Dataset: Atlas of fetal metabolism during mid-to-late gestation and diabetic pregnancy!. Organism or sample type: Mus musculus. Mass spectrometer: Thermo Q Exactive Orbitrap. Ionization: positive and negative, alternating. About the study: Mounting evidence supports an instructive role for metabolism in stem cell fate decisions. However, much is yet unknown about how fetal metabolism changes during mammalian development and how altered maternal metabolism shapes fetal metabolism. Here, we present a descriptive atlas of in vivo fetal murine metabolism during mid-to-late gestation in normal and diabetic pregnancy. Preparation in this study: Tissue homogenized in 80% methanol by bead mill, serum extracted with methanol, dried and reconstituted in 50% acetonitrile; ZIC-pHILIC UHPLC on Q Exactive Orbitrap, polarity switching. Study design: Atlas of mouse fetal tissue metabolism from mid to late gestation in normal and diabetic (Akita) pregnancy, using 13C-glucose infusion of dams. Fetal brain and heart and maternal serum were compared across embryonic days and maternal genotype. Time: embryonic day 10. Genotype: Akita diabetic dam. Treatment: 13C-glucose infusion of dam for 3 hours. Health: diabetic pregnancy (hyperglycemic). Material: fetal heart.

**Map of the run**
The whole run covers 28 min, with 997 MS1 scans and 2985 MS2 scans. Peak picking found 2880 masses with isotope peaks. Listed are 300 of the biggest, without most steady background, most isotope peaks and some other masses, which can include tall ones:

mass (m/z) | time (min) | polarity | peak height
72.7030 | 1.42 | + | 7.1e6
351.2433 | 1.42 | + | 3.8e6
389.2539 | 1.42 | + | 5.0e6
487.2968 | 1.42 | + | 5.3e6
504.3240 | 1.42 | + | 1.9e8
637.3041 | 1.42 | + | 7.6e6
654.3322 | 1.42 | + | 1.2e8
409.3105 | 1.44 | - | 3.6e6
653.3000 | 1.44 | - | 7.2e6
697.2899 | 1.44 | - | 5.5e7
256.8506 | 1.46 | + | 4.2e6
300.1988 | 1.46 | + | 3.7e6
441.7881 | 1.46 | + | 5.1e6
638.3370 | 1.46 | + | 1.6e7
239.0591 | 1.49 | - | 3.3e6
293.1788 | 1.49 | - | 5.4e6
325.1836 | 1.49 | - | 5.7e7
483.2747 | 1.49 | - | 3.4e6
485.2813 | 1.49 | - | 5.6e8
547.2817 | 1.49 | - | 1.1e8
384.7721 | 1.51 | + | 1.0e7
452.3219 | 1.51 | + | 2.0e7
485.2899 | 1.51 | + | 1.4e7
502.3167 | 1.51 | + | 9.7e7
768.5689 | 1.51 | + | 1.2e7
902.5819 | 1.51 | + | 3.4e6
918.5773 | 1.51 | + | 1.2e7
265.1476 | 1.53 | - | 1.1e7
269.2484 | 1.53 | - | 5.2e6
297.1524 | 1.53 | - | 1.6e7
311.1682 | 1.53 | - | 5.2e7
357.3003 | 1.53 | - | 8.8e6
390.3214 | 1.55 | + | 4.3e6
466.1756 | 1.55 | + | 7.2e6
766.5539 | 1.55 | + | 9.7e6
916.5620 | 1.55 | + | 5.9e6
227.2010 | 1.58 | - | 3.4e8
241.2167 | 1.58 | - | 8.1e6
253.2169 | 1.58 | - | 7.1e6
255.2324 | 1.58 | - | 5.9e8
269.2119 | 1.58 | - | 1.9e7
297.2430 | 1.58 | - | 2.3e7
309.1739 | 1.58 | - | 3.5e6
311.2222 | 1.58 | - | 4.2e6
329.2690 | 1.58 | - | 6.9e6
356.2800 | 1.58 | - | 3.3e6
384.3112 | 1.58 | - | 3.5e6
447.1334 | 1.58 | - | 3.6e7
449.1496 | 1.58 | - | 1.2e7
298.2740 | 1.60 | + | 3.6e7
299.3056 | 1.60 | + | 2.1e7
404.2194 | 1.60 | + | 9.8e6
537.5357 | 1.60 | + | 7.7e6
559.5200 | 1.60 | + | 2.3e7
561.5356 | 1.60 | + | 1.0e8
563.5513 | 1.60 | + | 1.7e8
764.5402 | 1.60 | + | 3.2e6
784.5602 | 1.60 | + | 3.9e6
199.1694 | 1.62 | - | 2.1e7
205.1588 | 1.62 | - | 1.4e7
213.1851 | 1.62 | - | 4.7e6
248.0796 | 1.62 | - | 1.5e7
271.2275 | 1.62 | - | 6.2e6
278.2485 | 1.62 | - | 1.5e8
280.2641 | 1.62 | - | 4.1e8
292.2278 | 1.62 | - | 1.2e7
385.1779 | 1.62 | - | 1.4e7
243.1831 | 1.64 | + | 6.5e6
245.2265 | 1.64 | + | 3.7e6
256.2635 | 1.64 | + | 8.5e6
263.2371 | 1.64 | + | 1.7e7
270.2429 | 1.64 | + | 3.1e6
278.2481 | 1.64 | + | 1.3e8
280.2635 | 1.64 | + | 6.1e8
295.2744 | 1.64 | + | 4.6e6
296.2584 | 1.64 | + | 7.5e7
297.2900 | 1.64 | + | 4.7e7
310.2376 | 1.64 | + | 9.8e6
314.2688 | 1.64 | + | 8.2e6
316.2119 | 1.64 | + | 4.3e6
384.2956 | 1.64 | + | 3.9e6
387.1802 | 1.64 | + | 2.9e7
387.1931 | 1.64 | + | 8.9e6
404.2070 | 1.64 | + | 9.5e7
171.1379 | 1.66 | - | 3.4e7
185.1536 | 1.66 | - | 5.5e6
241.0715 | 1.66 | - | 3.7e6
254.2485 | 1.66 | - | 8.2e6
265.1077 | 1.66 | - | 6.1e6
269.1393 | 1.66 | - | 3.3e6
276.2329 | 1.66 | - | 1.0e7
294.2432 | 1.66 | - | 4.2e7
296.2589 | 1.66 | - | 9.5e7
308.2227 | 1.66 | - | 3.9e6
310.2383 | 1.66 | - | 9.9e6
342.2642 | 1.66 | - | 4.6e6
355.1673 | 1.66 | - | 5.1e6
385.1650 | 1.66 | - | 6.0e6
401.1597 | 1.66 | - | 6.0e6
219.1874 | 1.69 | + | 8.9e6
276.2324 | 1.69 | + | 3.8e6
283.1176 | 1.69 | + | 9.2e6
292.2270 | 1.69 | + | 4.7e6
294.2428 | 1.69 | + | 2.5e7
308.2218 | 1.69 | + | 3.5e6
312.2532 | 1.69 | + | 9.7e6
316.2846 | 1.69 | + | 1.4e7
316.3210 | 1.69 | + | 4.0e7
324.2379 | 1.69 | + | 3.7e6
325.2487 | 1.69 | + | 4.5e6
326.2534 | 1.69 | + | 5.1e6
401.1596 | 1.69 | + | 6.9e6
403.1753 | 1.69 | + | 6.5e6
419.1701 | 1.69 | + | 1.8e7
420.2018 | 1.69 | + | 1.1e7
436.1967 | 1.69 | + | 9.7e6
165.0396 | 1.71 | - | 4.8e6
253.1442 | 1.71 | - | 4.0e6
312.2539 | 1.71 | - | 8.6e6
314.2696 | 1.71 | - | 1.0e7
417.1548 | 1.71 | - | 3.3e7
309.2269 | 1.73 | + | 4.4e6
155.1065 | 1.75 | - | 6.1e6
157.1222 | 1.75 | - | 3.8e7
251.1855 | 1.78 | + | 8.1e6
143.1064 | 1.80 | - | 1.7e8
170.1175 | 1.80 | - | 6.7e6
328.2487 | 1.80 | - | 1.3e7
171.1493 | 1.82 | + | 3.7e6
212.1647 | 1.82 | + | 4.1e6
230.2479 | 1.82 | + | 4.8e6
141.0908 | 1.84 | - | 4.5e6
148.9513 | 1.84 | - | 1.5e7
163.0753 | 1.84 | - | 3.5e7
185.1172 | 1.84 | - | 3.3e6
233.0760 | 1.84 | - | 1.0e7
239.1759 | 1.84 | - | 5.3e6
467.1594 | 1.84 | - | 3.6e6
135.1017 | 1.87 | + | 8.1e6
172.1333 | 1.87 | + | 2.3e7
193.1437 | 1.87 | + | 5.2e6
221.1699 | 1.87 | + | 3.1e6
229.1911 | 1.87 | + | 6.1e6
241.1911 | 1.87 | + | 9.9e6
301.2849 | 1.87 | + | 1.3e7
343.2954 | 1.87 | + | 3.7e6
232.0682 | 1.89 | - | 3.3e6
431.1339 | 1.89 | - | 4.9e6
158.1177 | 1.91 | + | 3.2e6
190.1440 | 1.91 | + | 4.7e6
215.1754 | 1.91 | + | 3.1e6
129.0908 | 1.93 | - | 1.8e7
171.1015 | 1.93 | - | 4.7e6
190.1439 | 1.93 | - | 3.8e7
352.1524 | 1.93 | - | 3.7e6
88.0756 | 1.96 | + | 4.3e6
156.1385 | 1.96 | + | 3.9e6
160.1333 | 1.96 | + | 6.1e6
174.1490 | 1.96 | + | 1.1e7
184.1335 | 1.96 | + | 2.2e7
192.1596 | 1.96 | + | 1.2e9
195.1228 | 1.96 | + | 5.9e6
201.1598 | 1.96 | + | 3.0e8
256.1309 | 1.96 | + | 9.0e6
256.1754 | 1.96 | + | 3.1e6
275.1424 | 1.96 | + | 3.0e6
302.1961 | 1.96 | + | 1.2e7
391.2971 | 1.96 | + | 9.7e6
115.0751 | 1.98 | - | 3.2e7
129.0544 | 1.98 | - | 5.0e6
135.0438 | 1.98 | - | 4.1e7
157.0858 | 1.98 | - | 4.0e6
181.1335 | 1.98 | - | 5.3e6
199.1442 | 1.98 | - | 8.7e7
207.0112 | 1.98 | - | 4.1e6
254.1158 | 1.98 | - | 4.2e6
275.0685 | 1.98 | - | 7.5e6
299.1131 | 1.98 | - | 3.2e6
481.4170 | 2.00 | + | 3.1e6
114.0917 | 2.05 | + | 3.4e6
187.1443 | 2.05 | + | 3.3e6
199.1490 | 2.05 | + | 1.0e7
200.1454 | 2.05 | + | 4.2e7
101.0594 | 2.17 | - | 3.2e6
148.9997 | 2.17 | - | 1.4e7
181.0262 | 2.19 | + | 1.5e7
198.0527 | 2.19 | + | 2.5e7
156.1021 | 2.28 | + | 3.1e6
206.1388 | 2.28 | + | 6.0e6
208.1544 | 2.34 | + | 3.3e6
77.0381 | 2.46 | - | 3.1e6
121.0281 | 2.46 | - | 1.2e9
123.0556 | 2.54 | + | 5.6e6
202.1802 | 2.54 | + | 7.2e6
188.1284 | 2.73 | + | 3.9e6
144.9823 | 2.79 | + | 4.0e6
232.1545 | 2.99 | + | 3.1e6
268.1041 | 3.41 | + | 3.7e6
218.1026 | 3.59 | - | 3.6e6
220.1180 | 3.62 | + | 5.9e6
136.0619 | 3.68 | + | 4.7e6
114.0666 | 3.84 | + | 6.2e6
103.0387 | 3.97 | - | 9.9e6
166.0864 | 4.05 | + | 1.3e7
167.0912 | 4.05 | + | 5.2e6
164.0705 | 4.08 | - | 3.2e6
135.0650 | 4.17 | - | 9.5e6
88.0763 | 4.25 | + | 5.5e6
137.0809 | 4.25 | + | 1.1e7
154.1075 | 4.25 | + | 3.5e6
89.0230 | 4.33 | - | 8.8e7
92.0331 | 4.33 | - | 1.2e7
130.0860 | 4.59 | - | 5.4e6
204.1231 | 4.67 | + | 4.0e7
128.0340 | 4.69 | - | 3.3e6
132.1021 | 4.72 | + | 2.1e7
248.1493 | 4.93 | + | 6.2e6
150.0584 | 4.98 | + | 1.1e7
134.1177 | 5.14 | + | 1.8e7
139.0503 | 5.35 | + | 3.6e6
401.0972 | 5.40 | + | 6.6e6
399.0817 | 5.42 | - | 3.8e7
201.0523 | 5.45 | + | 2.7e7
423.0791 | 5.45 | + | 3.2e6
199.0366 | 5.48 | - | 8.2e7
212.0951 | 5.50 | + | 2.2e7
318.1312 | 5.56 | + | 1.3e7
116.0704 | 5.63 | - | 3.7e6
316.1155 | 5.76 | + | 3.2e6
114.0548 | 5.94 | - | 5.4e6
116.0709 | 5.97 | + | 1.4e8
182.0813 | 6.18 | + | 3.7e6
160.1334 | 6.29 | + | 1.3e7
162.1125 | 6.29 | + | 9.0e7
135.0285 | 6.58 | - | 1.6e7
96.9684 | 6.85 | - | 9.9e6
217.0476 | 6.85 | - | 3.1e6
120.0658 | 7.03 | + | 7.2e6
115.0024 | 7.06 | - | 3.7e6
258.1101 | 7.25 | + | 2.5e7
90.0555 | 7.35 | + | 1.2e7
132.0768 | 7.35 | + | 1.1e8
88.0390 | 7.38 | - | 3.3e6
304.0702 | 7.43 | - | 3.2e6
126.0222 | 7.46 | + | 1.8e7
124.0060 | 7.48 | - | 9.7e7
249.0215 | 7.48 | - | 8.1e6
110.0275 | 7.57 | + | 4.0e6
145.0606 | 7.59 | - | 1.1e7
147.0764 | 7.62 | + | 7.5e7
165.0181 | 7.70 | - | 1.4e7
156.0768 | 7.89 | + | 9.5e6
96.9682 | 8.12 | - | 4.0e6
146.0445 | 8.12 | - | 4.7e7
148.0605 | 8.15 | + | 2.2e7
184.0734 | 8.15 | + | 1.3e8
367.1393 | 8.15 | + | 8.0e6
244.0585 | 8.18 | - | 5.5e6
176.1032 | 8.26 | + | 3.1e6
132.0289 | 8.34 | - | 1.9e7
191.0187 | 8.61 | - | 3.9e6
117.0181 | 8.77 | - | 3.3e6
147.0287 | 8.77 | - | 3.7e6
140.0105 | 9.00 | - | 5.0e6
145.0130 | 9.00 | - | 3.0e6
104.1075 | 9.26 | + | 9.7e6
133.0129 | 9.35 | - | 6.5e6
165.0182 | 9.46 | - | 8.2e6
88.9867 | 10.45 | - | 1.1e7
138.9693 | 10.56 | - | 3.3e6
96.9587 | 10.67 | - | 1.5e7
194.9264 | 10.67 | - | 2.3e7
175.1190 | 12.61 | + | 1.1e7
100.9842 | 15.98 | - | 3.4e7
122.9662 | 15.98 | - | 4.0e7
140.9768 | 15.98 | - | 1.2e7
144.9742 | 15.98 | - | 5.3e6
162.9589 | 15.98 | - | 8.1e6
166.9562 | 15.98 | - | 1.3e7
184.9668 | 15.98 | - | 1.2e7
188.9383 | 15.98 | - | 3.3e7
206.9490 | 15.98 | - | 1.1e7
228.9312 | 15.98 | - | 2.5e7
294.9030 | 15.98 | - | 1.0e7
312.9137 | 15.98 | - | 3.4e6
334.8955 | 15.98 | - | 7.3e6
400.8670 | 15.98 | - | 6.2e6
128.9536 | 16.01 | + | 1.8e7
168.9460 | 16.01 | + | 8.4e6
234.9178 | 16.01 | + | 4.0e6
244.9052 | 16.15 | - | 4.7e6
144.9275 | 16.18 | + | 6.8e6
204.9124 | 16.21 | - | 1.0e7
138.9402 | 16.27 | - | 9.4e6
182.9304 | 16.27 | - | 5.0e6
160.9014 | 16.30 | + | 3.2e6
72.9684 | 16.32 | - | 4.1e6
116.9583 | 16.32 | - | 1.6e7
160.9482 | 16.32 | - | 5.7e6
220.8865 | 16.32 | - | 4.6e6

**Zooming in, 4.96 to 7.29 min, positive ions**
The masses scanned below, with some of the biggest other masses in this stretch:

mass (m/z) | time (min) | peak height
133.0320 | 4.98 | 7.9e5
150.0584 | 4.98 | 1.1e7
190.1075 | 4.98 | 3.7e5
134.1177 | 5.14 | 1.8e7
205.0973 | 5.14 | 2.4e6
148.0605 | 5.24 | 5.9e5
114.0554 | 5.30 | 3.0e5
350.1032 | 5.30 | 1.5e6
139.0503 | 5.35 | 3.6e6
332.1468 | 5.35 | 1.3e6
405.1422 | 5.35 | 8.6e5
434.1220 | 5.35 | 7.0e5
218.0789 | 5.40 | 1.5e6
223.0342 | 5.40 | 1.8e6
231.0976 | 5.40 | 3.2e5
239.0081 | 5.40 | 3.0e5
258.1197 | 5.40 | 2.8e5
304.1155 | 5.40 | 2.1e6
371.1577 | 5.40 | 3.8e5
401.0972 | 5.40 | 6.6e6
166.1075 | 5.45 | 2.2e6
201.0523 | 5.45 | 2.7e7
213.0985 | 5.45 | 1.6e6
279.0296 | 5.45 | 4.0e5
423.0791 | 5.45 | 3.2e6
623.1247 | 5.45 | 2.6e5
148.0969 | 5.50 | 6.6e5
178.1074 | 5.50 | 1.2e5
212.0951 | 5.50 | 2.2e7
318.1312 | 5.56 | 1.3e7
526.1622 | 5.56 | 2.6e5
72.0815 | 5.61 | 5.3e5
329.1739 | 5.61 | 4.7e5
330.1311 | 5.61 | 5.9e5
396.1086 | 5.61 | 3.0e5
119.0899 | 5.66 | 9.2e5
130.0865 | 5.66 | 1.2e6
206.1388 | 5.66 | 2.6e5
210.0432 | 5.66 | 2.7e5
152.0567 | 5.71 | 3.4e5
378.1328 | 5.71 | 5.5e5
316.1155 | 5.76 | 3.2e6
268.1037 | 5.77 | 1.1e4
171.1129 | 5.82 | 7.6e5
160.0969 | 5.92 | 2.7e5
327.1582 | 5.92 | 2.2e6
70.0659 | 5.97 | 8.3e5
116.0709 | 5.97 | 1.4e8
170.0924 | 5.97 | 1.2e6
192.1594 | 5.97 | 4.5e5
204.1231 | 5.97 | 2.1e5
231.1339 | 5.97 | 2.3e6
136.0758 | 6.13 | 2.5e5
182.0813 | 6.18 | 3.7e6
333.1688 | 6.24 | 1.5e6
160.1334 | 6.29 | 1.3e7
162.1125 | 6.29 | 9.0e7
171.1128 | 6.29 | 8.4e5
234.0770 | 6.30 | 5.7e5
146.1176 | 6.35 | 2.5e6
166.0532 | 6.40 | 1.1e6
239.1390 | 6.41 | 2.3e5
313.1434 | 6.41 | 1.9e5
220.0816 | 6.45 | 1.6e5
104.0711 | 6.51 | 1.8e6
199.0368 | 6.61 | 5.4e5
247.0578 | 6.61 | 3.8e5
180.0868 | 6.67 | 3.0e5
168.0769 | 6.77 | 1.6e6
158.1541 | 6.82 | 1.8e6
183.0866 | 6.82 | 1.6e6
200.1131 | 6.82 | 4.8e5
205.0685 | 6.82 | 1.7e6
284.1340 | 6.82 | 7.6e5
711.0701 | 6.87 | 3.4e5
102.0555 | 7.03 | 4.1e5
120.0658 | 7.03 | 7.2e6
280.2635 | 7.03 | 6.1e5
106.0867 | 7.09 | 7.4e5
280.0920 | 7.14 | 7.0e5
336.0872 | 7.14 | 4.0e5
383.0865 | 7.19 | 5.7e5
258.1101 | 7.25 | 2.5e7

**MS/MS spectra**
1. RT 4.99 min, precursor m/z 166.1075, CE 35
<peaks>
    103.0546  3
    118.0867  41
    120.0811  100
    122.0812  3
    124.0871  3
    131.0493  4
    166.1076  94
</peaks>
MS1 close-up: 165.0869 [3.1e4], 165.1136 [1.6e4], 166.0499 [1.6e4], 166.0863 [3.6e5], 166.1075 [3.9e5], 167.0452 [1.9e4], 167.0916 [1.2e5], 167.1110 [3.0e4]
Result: Ion formula probably C6H16NO4+. The call may need more than this one scan.

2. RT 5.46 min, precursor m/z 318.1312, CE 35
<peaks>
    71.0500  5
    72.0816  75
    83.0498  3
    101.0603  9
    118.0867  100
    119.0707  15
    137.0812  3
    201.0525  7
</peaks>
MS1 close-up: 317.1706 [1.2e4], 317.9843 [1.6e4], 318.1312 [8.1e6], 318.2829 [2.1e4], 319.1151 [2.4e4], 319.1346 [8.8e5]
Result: Tentative formulas, best first: C10H25NO8P+ 0.71; C15H21NNaO5+ 0.10. The first would be C10H24NO8P as [M+H]+. Under C10H25NO8P+: fragment formulas: 201.0525 C5H14O6P+, 119.0707 C5H11O3+, 118.0867 C5H12NO2+, 101.0603 C5H9O2+, 72.0816 C4H10N+, 71.0500 C4H7O+. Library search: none.

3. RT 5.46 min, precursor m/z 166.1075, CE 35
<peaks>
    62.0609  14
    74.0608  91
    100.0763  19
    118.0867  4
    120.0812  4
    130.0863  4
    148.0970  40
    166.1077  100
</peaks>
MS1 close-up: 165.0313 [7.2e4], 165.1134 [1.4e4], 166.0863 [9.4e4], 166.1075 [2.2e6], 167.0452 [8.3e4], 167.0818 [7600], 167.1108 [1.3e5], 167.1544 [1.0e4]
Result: Tentatively 2-(2-hydroxyethylamino)-2-(hydroxymethyl)propane-1,3-diol, OCCNC(CO)(CO)CO (C6H15NO4, [M+H]+).
Ranked candidates for C6H15NO4 [M+H]+: 2-(2-hydroxyethylamino)-2-(hydroxymethyl)propane-1,3-diol, OCCNC(CO)(CO)CO 0.58 | other 0.42
Annotated peaks: m/z 62.0609 C2H8NO+ | m/z 74.0608 C3H8NO+ (C3H8O3 lost) | m/z 100.0763 C5H10NO+ | m/z 118.0867 C5H12NO2+ (CH4O2 lost) | m/z 130.0863 C6H12NO2+ (2 H2O lost) | m/z 148.0970 C6H14NO3+ (H2O lost) | m/z 166.1077 C6H16NO4+ precursor

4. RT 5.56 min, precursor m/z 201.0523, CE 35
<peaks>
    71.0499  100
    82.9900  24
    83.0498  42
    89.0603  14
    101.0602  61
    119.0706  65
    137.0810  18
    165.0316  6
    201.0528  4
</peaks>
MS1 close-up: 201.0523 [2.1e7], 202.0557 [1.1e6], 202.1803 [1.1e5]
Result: Likely OCC(CO)(CO)COP(O)O (C5H13O6P, [M+H]+).
Ranked candidates for C5H13O6P [M+H]+: OCC(CO)(CO)COP(O)O 0.72 | other 0.28
Annotated peaks: m/z 71.0499 C4H7O+ | m/z 82.9900 H4O3P+ | m/z 83.0498 C5H7O+ | m/z 89.0603 C4H9O2+ | m/z 101.0602 C5H9O2+ | m/z 119.0706 C5H11O3+ from *CC(CO)(CO)CO | m/z 165.0316 C5H10O4P+ (2 H2O lost) | m/z 201.0528 C5H14O6P+ precursor

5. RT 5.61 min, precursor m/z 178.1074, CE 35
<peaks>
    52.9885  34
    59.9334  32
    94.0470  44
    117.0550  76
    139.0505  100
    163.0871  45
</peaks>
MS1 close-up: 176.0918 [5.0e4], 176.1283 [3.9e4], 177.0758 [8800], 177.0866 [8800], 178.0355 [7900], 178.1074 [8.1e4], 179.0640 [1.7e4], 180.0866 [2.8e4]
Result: Ion formula probably C7H16NO4+. Some main peaks are unassigned, so the spectrum may be mixed.

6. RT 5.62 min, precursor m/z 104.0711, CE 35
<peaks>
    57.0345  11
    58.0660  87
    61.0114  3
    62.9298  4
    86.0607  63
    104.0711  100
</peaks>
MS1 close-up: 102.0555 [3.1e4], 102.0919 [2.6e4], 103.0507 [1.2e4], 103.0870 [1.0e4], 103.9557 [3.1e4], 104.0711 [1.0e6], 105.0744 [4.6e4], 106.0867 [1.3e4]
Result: Likely 3-aminoisobutanoic acid, CC(CN)C(=O)O (C4H9NO2, [M+H]+).
Ranked candidates for C4H9NO2 [M+H]+: 3-aminoisobutanoic acid, CC(CN)C(=O)O 0.70 | other 0.30
Annotated peaks: m/z 57.0345 C3H5O+ (CH5NO lost) | m/z 58.0660 C3H8N+ (CH2O2 lost) | m/z 86.0607 C4H8NO+ (H2O lost) | m/z 104.0711 C4H10NO2+ precursor

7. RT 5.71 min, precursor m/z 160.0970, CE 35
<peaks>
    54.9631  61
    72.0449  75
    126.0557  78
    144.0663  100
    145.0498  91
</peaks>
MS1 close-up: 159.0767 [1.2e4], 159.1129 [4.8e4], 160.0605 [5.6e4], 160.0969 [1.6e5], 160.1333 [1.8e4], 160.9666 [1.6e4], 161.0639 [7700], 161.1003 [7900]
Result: Composition C7H14NO3+; not identified further.
Ranked candidates for C7H13NO3 [M+H]+: [1-(1,3-oxazolidin-2-yloxy)cyclopropyl]methanol, OCC1(OC2NCCO2)CC1 0.05 | 3-[1-(1-hydroxyethoxy)ethoxy]propanenitrile, CC(O)OC(C)OCCC#N 0.03 | methyl 2-(1,3-oxazolidin-2-yl)propanoate, COC(=O)C(C)C1NCCO1 0.03 | other 0.89
Annotated peaks: m/z 72.0449 C3H6NO+ (C4H8O2 lost) | m/z 126.0557 C6H8NO2+ | m/z 144.0663 C6H10NO3+ (CH4 lost)

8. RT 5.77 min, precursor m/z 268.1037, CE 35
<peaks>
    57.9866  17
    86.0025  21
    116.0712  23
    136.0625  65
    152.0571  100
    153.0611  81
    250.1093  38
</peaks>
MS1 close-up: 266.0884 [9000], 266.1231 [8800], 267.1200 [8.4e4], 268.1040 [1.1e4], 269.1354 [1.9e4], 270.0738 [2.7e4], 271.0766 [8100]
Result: Ion formula probably C10H14N5O4+.
Ranked candidates for C10H13N5O4 [M+H]+: Nc1nc(=O)c2ncn(C3OC(CO)CC3O)c2[nH]1 0.11 | 2'-Deoxyguanosine, N=c1nc(O)c2ncn(C3CC(O)C(CO)O3)c2[nH]1 0.04 | other 0.85
Annotated peaks: m/z 116.0712 C5H10NO2+ | m/z 136.0625 C5H6N5+ | m/z 152.0571 C5H6N5O+

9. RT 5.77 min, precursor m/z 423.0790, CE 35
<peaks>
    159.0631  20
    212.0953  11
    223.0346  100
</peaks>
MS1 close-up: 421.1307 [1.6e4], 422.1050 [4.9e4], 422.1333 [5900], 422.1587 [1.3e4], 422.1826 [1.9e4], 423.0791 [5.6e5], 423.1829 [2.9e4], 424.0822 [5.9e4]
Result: This mass peaks at the same time as that of scan 4, and the two masses fit one molecule, C5H13O6P, as [M+H]+ there and [2M+Na]+ here. So this ion is probably C10H26NaO12P2+.
Annotated peaks: m/z 159.0631 C5H12NaO4+ | m/z 223.0346 C5H13NaO6P+

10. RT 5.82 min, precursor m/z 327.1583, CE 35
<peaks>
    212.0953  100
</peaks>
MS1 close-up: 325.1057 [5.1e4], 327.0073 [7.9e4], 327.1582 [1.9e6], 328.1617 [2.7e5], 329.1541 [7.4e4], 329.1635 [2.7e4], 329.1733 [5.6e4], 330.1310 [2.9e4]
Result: Tentative formulas, best first: C12H27N2O6S+ 0.47. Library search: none.

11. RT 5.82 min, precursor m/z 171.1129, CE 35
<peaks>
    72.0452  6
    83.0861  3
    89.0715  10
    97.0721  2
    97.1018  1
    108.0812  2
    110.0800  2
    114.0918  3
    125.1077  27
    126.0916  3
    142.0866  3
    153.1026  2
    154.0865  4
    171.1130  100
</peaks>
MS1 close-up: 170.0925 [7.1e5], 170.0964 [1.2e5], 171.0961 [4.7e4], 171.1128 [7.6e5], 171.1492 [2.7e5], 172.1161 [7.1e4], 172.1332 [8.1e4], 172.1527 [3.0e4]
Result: Composition C8H15N2O2+; not identified further.
Ranked candidates for C8H14N2O2 [M+H]+: 1,5-diazecane-2,6-dione, O=C1CCCCNC(=O)CCN1 0.10 | other 0.90
Annotated peaks: m/z 72.0452 C3H6NO+ (C5H9NO lost) | m/z 83.0861 C6H11+ (C2H4N2O2 lost) | m/z 89.0715 C3H9N2O+ (C5H6O lost) | m/z 108.0812 C7H10N+ (CH5NO2 lost) | m/z 114.0918 C6H12NO+ (C2H3NO lost) | m/z 125.1077 C7H13N2+ (CH2O2 lost) | m/z 126.0916 C7H12NO+ (CH3NO lost) | m/z 142.0866 C7H12NO2+ (CH3N lost) | m/z 153.1026 C8H13N2O+ (H2O lost) | m/z 154.0865 C8H12NO2+ (NH3 lost) | m/z 171.1130 C8H15N2O2+ precursor

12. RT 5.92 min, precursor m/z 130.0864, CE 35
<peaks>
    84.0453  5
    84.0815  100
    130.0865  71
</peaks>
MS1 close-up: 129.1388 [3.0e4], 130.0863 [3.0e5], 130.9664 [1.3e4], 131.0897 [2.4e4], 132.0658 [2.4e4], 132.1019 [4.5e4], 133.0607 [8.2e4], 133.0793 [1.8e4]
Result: Ion C6H12NO2+, likely [M+H]+ of C6H11NO2; structure open.
Ranked candidates for C6H11NO2 [M+H]+: Pipecolic acid, O=C(O)C1CCCCN1 0.31 | other 0.69
Annotated peaks: m/z 84.0453 C4H6NO+ (C2H6O lost) | m/z 84.0815 C5H10N+ (CH2O2 lost) | m/z 130.0865 C6H12NO2+ precursor

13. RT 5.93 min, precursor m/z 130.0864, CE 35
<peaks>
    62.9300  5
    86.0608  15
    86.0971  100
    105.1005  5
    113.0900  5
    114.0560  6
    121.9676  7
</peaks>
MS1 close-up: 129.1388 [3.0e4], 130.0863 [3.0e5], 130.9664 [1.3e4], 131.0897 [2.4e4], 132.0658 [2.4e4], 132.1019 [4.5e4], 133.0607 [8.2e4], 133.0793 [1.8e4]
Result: Composition C6H12NO2+; not identified further.
Annotated peaks: m/z 86.0608 C4H8NO+ (C2H4O lost) | m/z 86.0971 C5H12N+ (CO2 lost) | m/z 114.0560 C5H8NO2+ (CH4 lost)

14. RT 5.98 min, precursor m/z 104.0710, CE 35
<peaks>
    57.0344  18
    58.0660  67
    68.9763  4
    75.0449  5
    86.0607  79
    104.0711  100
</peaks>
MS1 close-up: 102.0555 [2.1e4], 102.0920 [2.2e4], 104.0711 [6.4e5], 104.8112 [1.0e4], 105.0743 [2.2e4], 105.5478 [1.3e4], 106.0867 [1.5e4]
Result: Tentatively 3-aminoisobutanoic acid, CC(CN)C(=O)O (C4H9NO2, [M+H]+).
Ranked candidates for C4H9NO2 [M+H]+: 3-aminoisobutanoic acid, CC(CN)C(=O)O 0.69 | other 0.31
Annotated peaks: m/z 57.0344 C3H5O+ (CH5NO lost) | m/z 58.0660 C3H8N+ (CH2O2 lost) | m/z 75.0449 C3H7O2+ (CH3N lost) | m/z 86.0607 C4H8NO+ (H2O lost) | m/z 104.0711 C4H10NO2+ precursor

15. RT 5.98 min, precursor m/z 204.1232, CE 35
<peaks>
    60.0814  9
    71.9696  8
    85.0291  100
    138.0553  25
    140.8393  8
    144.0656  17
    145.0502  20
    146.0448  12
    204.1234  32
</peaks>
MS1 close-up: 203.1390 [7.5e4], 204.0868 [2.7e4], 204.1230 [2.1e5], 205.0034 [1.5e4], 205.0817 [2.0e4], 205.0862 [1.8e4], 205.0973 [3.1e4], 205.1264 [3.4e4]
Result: Composition C9H18NO4+; not identified further.
Annotated peaks: m/z 60.0814 C3H10N+ | m/z 85.0291 C4H5O2+ | m/z 138.0553 C7H8NO2+ | m/z 144.0656 C6H10NO3+ (C3H8O lost) | m/z 145.0502 C6H9O4+ (C3H9N lost) | m/z 146.0448 C5H8NO4+ (C4H10 lost) | m/z 204.1234 C9H18NO4+ precursor

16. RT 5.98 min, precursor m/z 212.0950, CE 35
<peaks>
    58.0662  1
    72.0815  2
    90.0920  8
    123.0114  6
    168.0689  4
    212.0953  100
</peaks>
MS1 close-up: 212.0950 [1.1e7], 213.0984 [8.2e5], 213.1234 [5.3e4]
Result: Composition C7H18NO4S+; not identified further.
Annotated peaks: m/z 58.0662 C3H8N+ | m/z 72.0815 C4H10N+ | m/z 90.0920 C4H12NO+ | m/z 123.0114 C3H7O3S+ (C4H11NO lost) | m/z 168.0689 C5H14NO3S+ (C2H4O lost) | m/z 212.0953 C7H18NO4S+ precursor

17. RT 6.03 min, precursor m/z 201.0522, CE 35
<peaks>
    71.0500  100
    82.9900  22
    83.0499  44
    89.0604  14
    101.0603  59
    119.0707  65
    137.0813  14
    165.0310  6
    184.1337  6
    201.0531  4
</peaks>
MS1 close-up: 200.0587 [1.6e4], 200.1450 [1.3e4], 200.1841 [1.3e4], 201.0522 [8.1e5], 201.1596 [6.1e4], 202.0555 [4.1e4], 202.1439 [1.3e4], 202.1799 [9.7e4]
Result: Likely OCC(CO)(CO)COP(O)O (C5H13O6P, [M+H]+).
Ranked candidates for C5H13O6P [M+H]+: OCC(CO)(CO)COP(O)O 0.72 | other 0.28
Annotated peaks: m/z 71.0500 C4H7O+ | m/z 82.9900 H4O3P+ | m/z 83.0499 C5H7O+ | m/z 89.0604 C4H9O2+ | m/z 101.0603 C5H9O2+ | m/z 119.0707 C5H11O3+ from *CC(CO)(CO)CO | m/z 165.0310 C5H10O4P+ (2 H2O lost) | m/z 201.0531 C5H14O6P+ precursor

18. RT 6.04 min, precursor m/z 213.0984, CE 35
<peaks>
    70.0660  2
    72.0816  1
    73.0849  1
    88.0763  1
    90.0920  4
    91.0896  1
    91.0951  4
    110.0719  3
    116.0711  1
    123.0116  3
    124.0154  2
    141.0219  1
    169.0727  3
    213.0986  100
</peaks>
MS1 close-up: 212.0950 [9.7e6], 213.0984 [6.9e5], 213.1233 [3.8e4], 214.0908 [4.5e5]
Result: Composition C7H18NO4S+; not identified further. What was isolated is the M+1 isotope of that ion.

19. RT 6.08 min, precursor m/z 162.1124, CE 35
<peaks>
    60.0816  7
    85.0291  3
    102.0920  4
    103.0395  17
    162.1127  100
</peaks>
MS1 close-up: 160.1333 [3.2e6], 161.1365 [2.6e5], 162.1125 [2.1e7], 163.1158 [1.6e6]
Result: Composition C7H16NO3+; not identified further.
Annotated peaks: m/z 60.0816 C3H10N+ | m/z 85.0291 C4H5O2+ | m/z 102.0920 C5H12NO+ (C2H4O2 lost) | m/z 103.0395 C4H7O3+ (C3H9N lost) | m/z 162.1127 C7H16NO3+ precursor

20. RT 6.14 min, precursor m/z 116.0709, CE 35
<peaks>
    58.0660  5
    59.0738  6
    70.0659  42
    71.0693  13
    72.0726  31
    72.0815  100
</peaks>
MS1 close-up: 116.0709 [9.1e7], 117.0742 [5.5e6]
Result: Tentatively Proline, O=C(O)C1CCCN1 (C5H9NO2, [M+H]+).
Ranked candidates for C5H9NO2 [M+H]+: Proline, O=C(O)C1CCCN1 0.59 | 2-imino-3-methylbutanoic acid, CC(C)C(=N)C(=O)O 0.05 | 2-iminopentanoic acid, CCCC(=N)C(=O)O 0.04 | other 0.32
Annotated peaks: m/z 58.0660 C3H8N+ (C2H2O2 lost) | m/z 70.0659 C4H8N+ (CH2O2 lost) | m/z 72.0815 C4H10N+ (CO2 lost)

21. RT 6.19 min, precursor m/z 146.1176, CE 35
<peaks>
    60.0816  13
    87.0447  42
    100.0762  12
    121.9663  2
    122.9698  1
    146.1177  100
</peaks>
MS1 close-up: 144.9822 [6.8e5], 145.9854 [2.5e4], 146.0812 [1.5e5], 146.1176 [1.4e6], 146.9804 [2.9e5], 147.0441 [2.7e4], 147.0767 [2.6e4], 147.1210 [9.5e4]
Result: Composition C7H16NO2+; not identified further.
Annotated peaks: m/z 60.0816 C3H10N+ (C4H6O2 lost) | m/z 87.0447 C4H7O2+ (C3H9N lost) | m/z 100.0762 C5H10NO+ (C2H6O lost) | m/z 146.1177 C7H16NO2+ precursor

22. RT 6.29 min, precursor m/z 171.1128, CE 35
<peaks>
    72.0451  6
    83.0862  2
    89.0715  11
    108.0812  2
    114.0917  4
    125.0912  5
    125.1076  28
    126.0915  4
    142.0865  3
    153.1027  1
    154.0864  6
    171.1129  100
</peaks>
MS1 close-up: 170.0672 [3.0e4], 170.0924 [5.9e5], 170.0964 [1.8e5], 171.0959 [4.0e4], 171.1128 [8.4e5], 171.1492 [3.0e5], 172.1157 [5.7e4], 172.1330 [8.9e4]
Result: Composition C8H15N2O2+; not identified further.
Ranked candidates for C8H14N2O2 [M+H]+: 1,5-diazecane-2,6-dione, O=C1CCCCNC(=O)CCN1 0.10 | other 0.90
Annotated peaks: m/z 72.0451 C3H6NO+ (C5H9NO lost) | m/z 83.0862 C6H11+ (C2H4N2O2 lost) | m/z 89.0715 C3H9N2O+ (C5H6O lost) | m/z 108.0812 C7H10N+ (CH5NO2 lost) | m/z 114.0917 C6H12NO+ (C2H3NO lost) | m/z 125.1076 C7H13N2+ (CH2O2 lost) | m/z 126.0915 C7H12NO+ (CH3NO lost) | m/z 142.0865 C7H12NO2+ (CH3N lost) | m/z 154.0864 C8H12NO2+ (NH3 lost) | m/z 171.1129 C8H15N2O2+ precursor

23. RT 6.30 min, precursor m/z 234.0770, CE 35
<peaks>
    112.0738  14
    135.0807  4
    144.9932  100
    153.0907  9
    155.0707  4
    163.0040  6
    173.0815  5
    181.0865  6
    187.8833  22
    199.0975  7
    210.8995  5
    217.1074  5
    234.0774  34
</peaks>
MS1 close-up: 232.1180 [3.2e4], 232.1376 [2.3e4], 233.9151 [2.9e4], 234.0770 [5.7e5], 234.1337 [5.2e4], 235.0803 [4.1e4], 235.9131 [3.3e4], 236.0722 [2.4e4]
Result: Ion C7H17NNaO4S+, likely [M+Na]+ of C7H17NO4S; structure open.
Ranked candidates for C7H17NO4S [M+Na]+: C[N+](C)(CCO)CCCS(=O)(=O)[O-] 0.32 | other 0.68
Annotated peaks: m/z 112.0738 C4H11NNaO+ | m/z 144.9932 C3H6NaO3S+ (C4H11NO lost) | m/z 163.0040 C3H8NaO4S+ (C4H9N lost) | m/z 234.0774 C7H17NNaO4S+ precursor

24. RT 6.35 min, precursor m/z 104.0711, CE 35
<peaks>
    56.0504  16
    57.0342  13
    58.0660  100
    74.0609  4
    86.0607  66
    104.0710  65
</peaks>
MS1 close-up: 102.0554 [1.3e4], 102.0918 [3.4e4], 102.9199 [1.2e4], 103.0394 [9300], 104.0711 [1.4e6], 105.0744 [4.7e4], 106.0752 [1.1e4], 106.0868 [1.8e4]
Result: Tentatively 3-aminoisobutanoic acid, CC(CN)C(=O)O (C4H9NO2, [M+H]+).
Ranked candidates for C4H9NO2 [M+H]+: 3-aminoisobutanoic acid, CC(CN)C(=O)O 0.69 | other 0.31
Annotated peaks: m/z 56.0504 C3H6N+ (CH4O2 lost) | m/z 57.0342 C3H5O+ (CH5NO lost) | m/z 58.0660 C3H8N+ (CH2O2 lost) | m/z 86.0607 C4H8NO+ (H2O lost) | m/z 104.0710 C4H10NO2+ precursor

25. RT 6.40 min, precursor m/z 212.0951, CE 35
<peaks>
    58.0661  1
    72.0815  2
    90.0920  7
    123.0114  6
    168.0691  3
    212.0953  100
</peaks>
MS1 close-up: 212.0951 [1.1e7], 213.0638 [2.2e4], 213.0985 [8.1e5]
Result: Composition C7H18NO4S+; not identified further.
Annotated peaks: m/z 58.0661 C3H8N+ | m/z 72.0815 C4H10N+ | m/z 90.0920 C4H12NO+ | m/z 123.0114 C3H7O3S+ (C4H11NO lost) | m/z 168.0691 C5H14NO3S+ (C2H4O lost) | m/z 212.0953 C7H18NO4S+ precursor

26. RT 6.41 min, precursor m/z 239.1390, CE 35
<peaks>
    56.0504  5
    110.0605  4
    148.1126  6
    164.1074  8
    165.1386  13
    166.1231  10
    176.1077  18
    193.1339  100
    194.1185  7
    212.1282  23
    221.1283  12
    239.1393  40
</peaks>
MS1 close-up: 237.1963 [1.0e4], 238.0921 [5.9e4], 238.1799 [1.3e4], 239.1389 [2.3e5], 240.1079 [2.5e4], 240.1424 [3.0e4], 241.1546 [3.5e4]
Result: Composition C12H19N2O3+; not identified further.
Ranked candidates for C12H18N2O3 [M+H]+: O=C(O)C1C2CNCC(C2)C2CCCC(=O)N21 0.04 | 2-amino-6-(2-formyl-5-methylpyrrol-1-yl)hexanoic acid, Cc1ccc(C=O)n1CCCCC(N)C(=O)O (in silico) 0.04 | O=C(O)C1CC2(CN1)CC1(CCCC1)NC2=O 0.03 | other 0.89
Annotated peaks: m/z 56.0504 C3H6N+ | m/z 148.1126 C10H14N+ (C2H5NO3 lost) | m/z 164.1074 C10H14NO+ (C2H5NO2 lost) | m/z 165.1386 C10H17N2+ (C2H2O3 lost) | m/z 166.1231 C10H16NO+ (C2H3NO2 lost) | m/z 176.1077 C11H14NO+ (CH5NO2 lost) | m/z 193.1339 C11H17N2O+ (CH2O2 lost) | m/z 194.1185 C11H16NO2+ (CH3NO lost) | m/z 212.1282 C11H18NO3+ (HCN lost) | m/z 221.1283 C12H17N2O2+ (H2O lost) | m/z 239.1393 C12H19N2O3+ precursor

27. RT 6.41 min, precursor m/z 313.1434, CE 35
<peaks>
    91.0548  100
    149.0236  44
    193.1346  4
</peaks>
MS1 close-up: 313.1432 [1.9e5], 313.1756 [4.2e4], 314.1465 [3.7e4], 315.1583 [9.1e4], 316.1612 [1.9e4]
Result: [M+H]+ of C19H20O4; probably Benzyl butyl phthalate, CCCCOC(=O)c1ccccc1C(=O)OCc1ccccc1 or a near isomer. Class: Benzene and substituted derivatives.
Annotated peaks: m/z 91.0548 C7H7+ | m/z 149.0236 C8H5O3+

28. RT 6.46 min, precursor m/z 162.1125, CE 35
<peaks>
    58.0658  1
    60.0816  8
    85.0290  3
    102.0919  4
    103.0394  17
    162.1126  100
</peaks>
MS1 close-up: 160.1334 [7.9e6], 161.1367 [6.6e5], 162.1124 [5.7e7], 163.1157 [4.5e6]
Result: Composition C7H16NO3+; not identified further.
Annotated peaks: m/z 60.0816 C3H10N+ | m/z 85.0290 C4H5O2+ | m/z 102.0919 C5H12NO+ (C2H4O2 lost) | m/z 103.0394 C4H7O3+ (C3H9N lost) | m/z 162.1126 C7H16NO3+ precursor

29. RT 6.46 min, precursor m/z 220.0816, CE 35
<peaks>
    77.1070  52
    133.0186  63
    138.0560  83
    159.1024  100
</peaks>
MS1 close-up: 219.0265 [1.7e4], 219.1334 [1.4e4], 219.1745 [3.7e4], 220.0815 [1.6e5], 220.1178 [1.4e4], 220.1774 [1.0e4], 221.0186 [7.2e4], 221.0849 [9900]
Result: Composition C8H14NO6+; not identified further. A better scan would help confirm this. Some main peaks are unassigned, so the spectrum may be mixed.

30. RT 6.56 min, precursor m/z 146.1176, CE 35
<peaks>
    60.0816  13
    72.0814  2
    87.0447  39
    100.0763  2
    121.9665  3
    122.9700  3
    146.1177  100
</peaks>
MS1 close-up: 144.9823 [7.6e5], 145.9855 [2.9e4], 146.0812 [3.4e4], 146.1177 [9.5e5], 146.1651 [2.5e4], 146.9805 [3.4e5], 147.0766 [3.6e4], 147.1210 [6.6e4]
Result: Composition C7H16NO2+; not identified further. Class: Organonitrogen compounds.
Annotated peaks: m/z 60.0816 C3H10N+ (C4H6O2 lost) | m/z 72.0814 C4H10N+ (C3H6O2 lost) | m/z 87.0447 C4H7O2+ (C3H9N lost) | m/z 100.0763 C5H10NO+ (C2H6O lost) | m/z 146.1177 C7H16NO2+ precursor

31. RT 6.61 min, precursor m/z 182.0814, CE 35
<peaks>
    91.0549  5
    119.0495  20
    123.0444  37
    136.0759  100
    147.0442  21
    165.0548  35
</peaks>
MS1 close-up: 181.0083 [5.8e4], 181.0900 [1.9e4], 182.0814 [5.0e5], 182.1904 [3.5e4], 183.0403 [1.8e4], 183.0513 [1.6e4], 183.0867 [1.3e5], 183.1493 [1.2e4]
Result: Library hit: Tyrosine; C9H11NO3; [M+H]+; NC(Cc1ccc(O)cc1)C(=O)O.
Annotated peaks: m/z 91.0549 C7H7+ (C2H5NO3 lost) | m/z 119.0495 C8H7O+ (CH5NO2 lost) | m/z 123.0444 C7H7O2+ (C2H5NO lost) | m/z 136.0759 C8H10NO+ (CH2O2 lost) | m/z 147.0442 C9H7O2+ (H2O + NH3 lost) | m/z 165.0548 C9H9O3+ (NH3 lost)

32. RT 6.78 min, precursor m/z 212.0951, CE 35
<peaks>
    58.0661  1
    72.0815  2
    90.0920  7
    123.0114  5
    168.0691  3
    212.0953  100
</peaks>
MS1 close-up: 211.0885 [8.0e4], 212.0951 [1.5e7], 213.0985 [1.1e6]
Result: Composition C7H18NO4S+; not identified further.
Annotated peaks: m/z 58.0661 C3H8N+ | m/z 72.0815 C4H10N+ | m/z 90.0920 C4H12NO+ | m/z 123.0114 C3H7O3S+ (C4H11NO lost) | m/z 168.0691 C5H14NO3S+ (C2H4O lost) | m/z 212.0953 C7H18NO4S+ precursor

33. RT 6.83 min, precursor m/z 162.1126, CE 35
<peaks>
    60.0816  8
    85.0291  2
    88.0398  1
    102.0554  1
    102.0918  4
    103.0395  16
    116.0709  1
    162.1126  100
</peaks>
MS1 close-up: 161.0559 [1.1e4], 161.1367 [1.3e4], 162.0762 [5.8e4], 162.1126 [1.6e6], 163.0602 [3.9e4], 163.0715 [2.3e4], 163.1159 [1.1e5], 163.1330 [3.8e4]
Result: Composition C7H16NO3+; not identified further.
Annotated peaks: m/z 60.0816 C3H10N+ | m/z 85.0291 C4H5O2+ | m/z 102.0554 C4H8NO2+ (C3H8O lost) | m/z 102.0918 C5H12NO+ (C2H4O2 lost) | m/z 103.0395 C4H7O3+ (C3H9N lost) | m/z 116.0709 C5H10NO2+ (C2H6O lost) | m/z 162.1126 C7H16NO3+ precursor

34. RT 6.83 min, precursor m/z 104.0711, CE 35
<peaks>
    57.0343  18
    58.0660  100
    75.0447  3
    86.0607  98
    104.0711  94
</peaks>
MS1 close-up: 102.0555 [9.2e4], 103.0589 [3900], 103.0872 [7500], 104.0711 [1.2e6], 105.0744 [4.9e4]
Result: Likely 3-aminoisobutanoic acid, CC(CN)C(=O)O (C4H9NO2, [M+H]+).
Ranked candidates for C4H9NO2 [M+H]+: 3-aminoisobutanoic acid, CC(CN)C(=O)O 0.70 | other 0.30
Annotated peaks: m/z 57.0343 C3H5O+ (CH5NO lost) | m/z 58.0660 C3H8N+ (CH2O2 lost) | m/z 86.0607 C4H8NO+ (H2O lost) | m/z 104.0711 C4H10NO2+ precursor

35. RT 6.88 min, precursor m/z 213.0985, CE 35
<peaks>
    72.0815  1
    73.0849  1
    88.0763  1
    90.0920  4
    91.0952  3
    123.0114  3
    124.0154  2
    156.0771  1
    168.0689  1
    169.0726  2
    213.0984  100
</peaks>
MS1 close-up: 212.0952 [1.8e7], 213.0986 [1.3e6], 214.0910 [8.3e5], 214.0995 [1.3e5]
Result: Composition C7H18NO4S+; not identified further. What was isolated is the M+1 isotope of that ion.

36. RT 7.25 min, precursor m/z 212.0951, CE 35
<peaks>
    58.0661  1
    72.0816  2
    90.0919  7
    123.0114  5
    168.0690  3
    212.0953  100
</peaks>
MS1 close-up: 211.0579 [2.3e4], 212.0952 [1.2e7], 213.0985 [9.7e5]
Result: Composition C7H18NO4S+; not identified further.
Annotated peaks: m/z 58.0661 C3H8N+ | m/z 72.0816 C4H10N+ | m/z 90.0919 C4H12NO+ | m/z 123.0114 C3H7O3S+ (C4H11NO lost) | m/z 168.0690 C5H14NO3S+ (C2H4O lost) | m/z 212.0953 C7H18NO4S+ precursor

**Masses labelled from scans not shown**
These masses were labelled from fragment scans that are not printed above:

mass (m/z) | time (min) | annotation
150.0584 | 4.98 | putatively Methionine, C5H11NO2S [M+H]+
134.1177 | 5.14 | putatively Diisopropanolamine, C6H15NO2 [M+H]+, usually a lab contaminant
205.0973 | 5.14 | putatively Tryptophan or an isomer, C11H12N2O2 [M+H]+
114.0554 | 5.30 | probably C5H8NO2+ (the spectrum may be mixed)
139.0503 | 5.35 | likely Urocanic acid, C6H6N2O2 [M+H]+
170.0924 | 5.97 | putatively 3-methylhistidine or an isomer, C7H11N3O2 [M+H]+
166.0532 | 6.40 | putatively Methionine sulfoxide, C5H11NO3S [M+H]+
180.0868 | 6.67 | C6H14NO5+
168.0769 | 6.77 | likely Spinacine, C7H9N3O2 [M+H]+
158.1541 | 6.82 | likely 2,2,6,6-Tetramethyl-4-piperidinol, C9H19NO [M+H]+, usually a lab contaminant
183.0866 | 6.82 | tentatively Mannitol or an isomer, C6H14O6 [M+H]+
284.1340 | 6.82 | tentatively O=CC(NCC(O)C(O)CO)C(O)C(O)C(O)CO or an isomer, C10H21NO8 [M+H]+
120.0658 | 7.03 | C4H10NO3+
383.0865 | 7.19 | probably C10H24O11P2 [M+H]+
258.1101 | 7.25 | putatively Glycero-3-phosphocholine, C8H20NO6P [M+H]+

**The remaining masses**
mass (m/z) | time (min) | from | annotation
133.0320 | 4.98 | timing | probably [M+H-NH3]+ of the molecule that gives 150.0584 (putatively Methionine)
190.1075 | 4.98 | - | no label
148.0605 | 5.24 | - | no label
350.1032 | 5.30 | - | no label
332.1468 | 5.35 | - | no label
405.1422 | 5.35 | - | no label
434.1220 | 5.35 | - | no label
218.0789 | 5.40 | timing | probably [M+NH4]+ of the molecule that gives 201.0523 (likely OCC(CO)(CO)COP(O)O), usually a lab contaminant
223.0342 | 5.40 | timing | probably [M+Na]+ of the molecule that gives 201.0523 (likely OCC(CO)(CO)COP(O)O), usually a lab contaminant
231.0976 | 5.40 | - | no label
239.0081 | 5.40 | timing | probably [M+K]+ of the molecule that gives 201.0523 (likely OCC(CO)(CO)COP(O)O), usually a lab contaminant
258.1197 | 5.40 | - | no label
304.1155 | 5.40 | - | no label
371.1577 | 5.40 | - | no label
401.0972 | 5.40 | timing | probably [2M+H]+ of the molecule that gives 201.0523 (likely OCC(CO)(CO)COP(O)O), usually a lab contaminant
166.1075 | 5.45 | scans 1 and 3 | tentatively 2-(2-hydroxyethylamino)-2-(hydroxymethyl)propane-1,3-diol, C6H15NO4 [M+H]+
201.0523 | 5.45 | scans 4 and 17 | likely OCC(CO)(CO)COP(O)O, C5H13O6P [M+H]+, usually a lab contaminant
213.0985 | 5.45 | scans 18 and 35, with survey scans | probably an isotope peak of 212.0951
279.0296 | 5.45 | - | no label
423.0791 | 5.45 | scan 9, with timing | probably [2M+Na]+ of the molecule that gives 201.0523 (likely OCC(CO)(CO)COP(O)O), usually a lab contaminant
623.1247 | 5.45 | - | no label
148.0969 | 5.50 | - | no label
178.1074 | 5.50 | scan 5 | tentatively C7H16NO4+ (the spectrum may be mixed)
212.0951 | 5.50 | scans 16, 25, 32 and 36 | C7H18NO4S+
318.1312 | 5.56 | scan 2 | no label
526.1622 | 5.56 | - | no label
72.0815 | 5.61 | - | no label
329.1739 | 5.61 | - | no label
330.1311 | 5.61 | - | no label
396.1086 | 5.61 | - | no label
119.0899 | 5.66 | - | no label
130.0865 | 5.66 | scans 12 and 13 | probably C6H11NO2 [M+H]+
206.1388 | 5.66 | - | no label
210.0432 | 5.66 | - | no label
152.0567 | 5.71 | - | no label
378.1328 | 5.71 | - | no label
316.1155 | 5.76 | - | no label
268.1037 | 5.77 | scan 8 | tentatively C10H14N5O4+
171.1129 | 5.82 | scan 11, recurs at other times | C8H15N2O2+ (perhaps background, or a peak's tail)
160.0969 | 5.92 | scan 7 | C7H14NO3+
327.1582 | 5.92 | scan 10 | no label
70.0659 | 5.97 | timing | probably an in-source fragment of the molecule that gives 116.0709 (tentatively Proline)
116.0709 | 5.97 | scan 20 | tentatively Proline, C5H9NO2 [M+H]+
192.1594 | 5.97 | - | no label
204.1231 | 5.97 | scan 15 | C9H18NO4+
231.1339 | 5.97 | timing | probably [2M+H]+ of the molecule that gives 116.0709 (tentatively Proline)
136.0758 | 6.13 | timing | probably an in-source fragment of the molecule that gives 182.0813 (putatively Tyrosine)
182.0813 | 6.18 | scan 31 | putatively Tyrosine, C9H11NO3 [M+H]+
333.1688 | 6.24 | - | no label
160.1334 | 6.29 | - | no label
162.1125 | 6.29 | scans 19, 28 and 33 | C7H16NO3+
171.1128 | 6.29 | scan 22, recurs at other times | C8H15N2O2+ (perhaps background, or a peak's tail)
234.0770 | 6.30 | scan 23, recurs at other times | probably C7H17NO4S [M+Na]+ (perhaps background, or a peak's tail)
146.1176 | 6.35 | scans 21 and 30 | C7H16NO2+
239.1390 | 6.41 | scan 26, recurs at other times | C12H19N2O3+ (perhaps background, or a peak's tail)
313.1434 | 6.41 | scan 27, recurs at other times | likely Benzyl butyl phthalate or an isomer, C19H20O4 [M+H]+, usually a lab contaminant (perhaps background, or a peak's tail)
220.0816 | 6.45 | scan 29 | probably C8H14NO6+ (the spectrum may be mixed)
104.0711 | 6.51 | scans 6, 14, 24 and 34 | likely 3-aminoisobutanoic acid, C4H9NO2 [M+H]+
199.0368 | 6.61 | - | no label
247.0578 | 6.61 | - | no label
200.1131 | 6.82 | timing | probably [M+NH4]+ of the molecule that gives 183.0866 (tentatively Mannitol or an isomer)
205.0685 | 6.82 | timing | probably [M+Na]+ of the molecule that gives 183.0866 (tentatively Mannitol or an isomer)
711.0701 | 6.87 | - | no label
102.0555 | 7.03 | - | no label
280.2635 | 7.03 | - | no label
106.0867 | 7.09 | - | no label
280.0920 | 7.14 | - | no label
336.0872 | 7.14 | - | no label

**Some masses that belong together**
- At 4.98 min, 2 masses probably come from one molecule, putatively Methionine (C5H11NO2S): 150.0584 [M+H]+ and 133.0320 [M+H-NH3]+.
- At 5.45 min, 6 masses probably come from one molecule, likely OCC(CO)(CO)COP(O)O (C5H13O6P), usually a lab contaminant: 201.0523 [M+H]+, 223.0342 [M+Na]+, 218.0789 [M+NH4]+, 239.0081 [M+K]+, 401.0972 [2M+H]+ and 423.0791 [2M+Na]+.
- At 5.97 min, 3 masses probably come from one molecule, tentatively Proline (C5H9NO2): 116.0709 [M+H]+, 231.1339 [2M+H]+ and 70.0659 fragment.
- At 6.18 min, 2 masses probably come from one molecule, putatively Tyrosine (C9H11NO3): 182.0813 [M+H]+ and 136.0758 fragment.
- At 6.82 min, 3 masses probably come from one molecule, tentatively Mannitol or an isomer (C6H14O6): 183.0866 [M+H]+, 205.0685 [M+Na]+ and 200.1131 [M+NH4]+.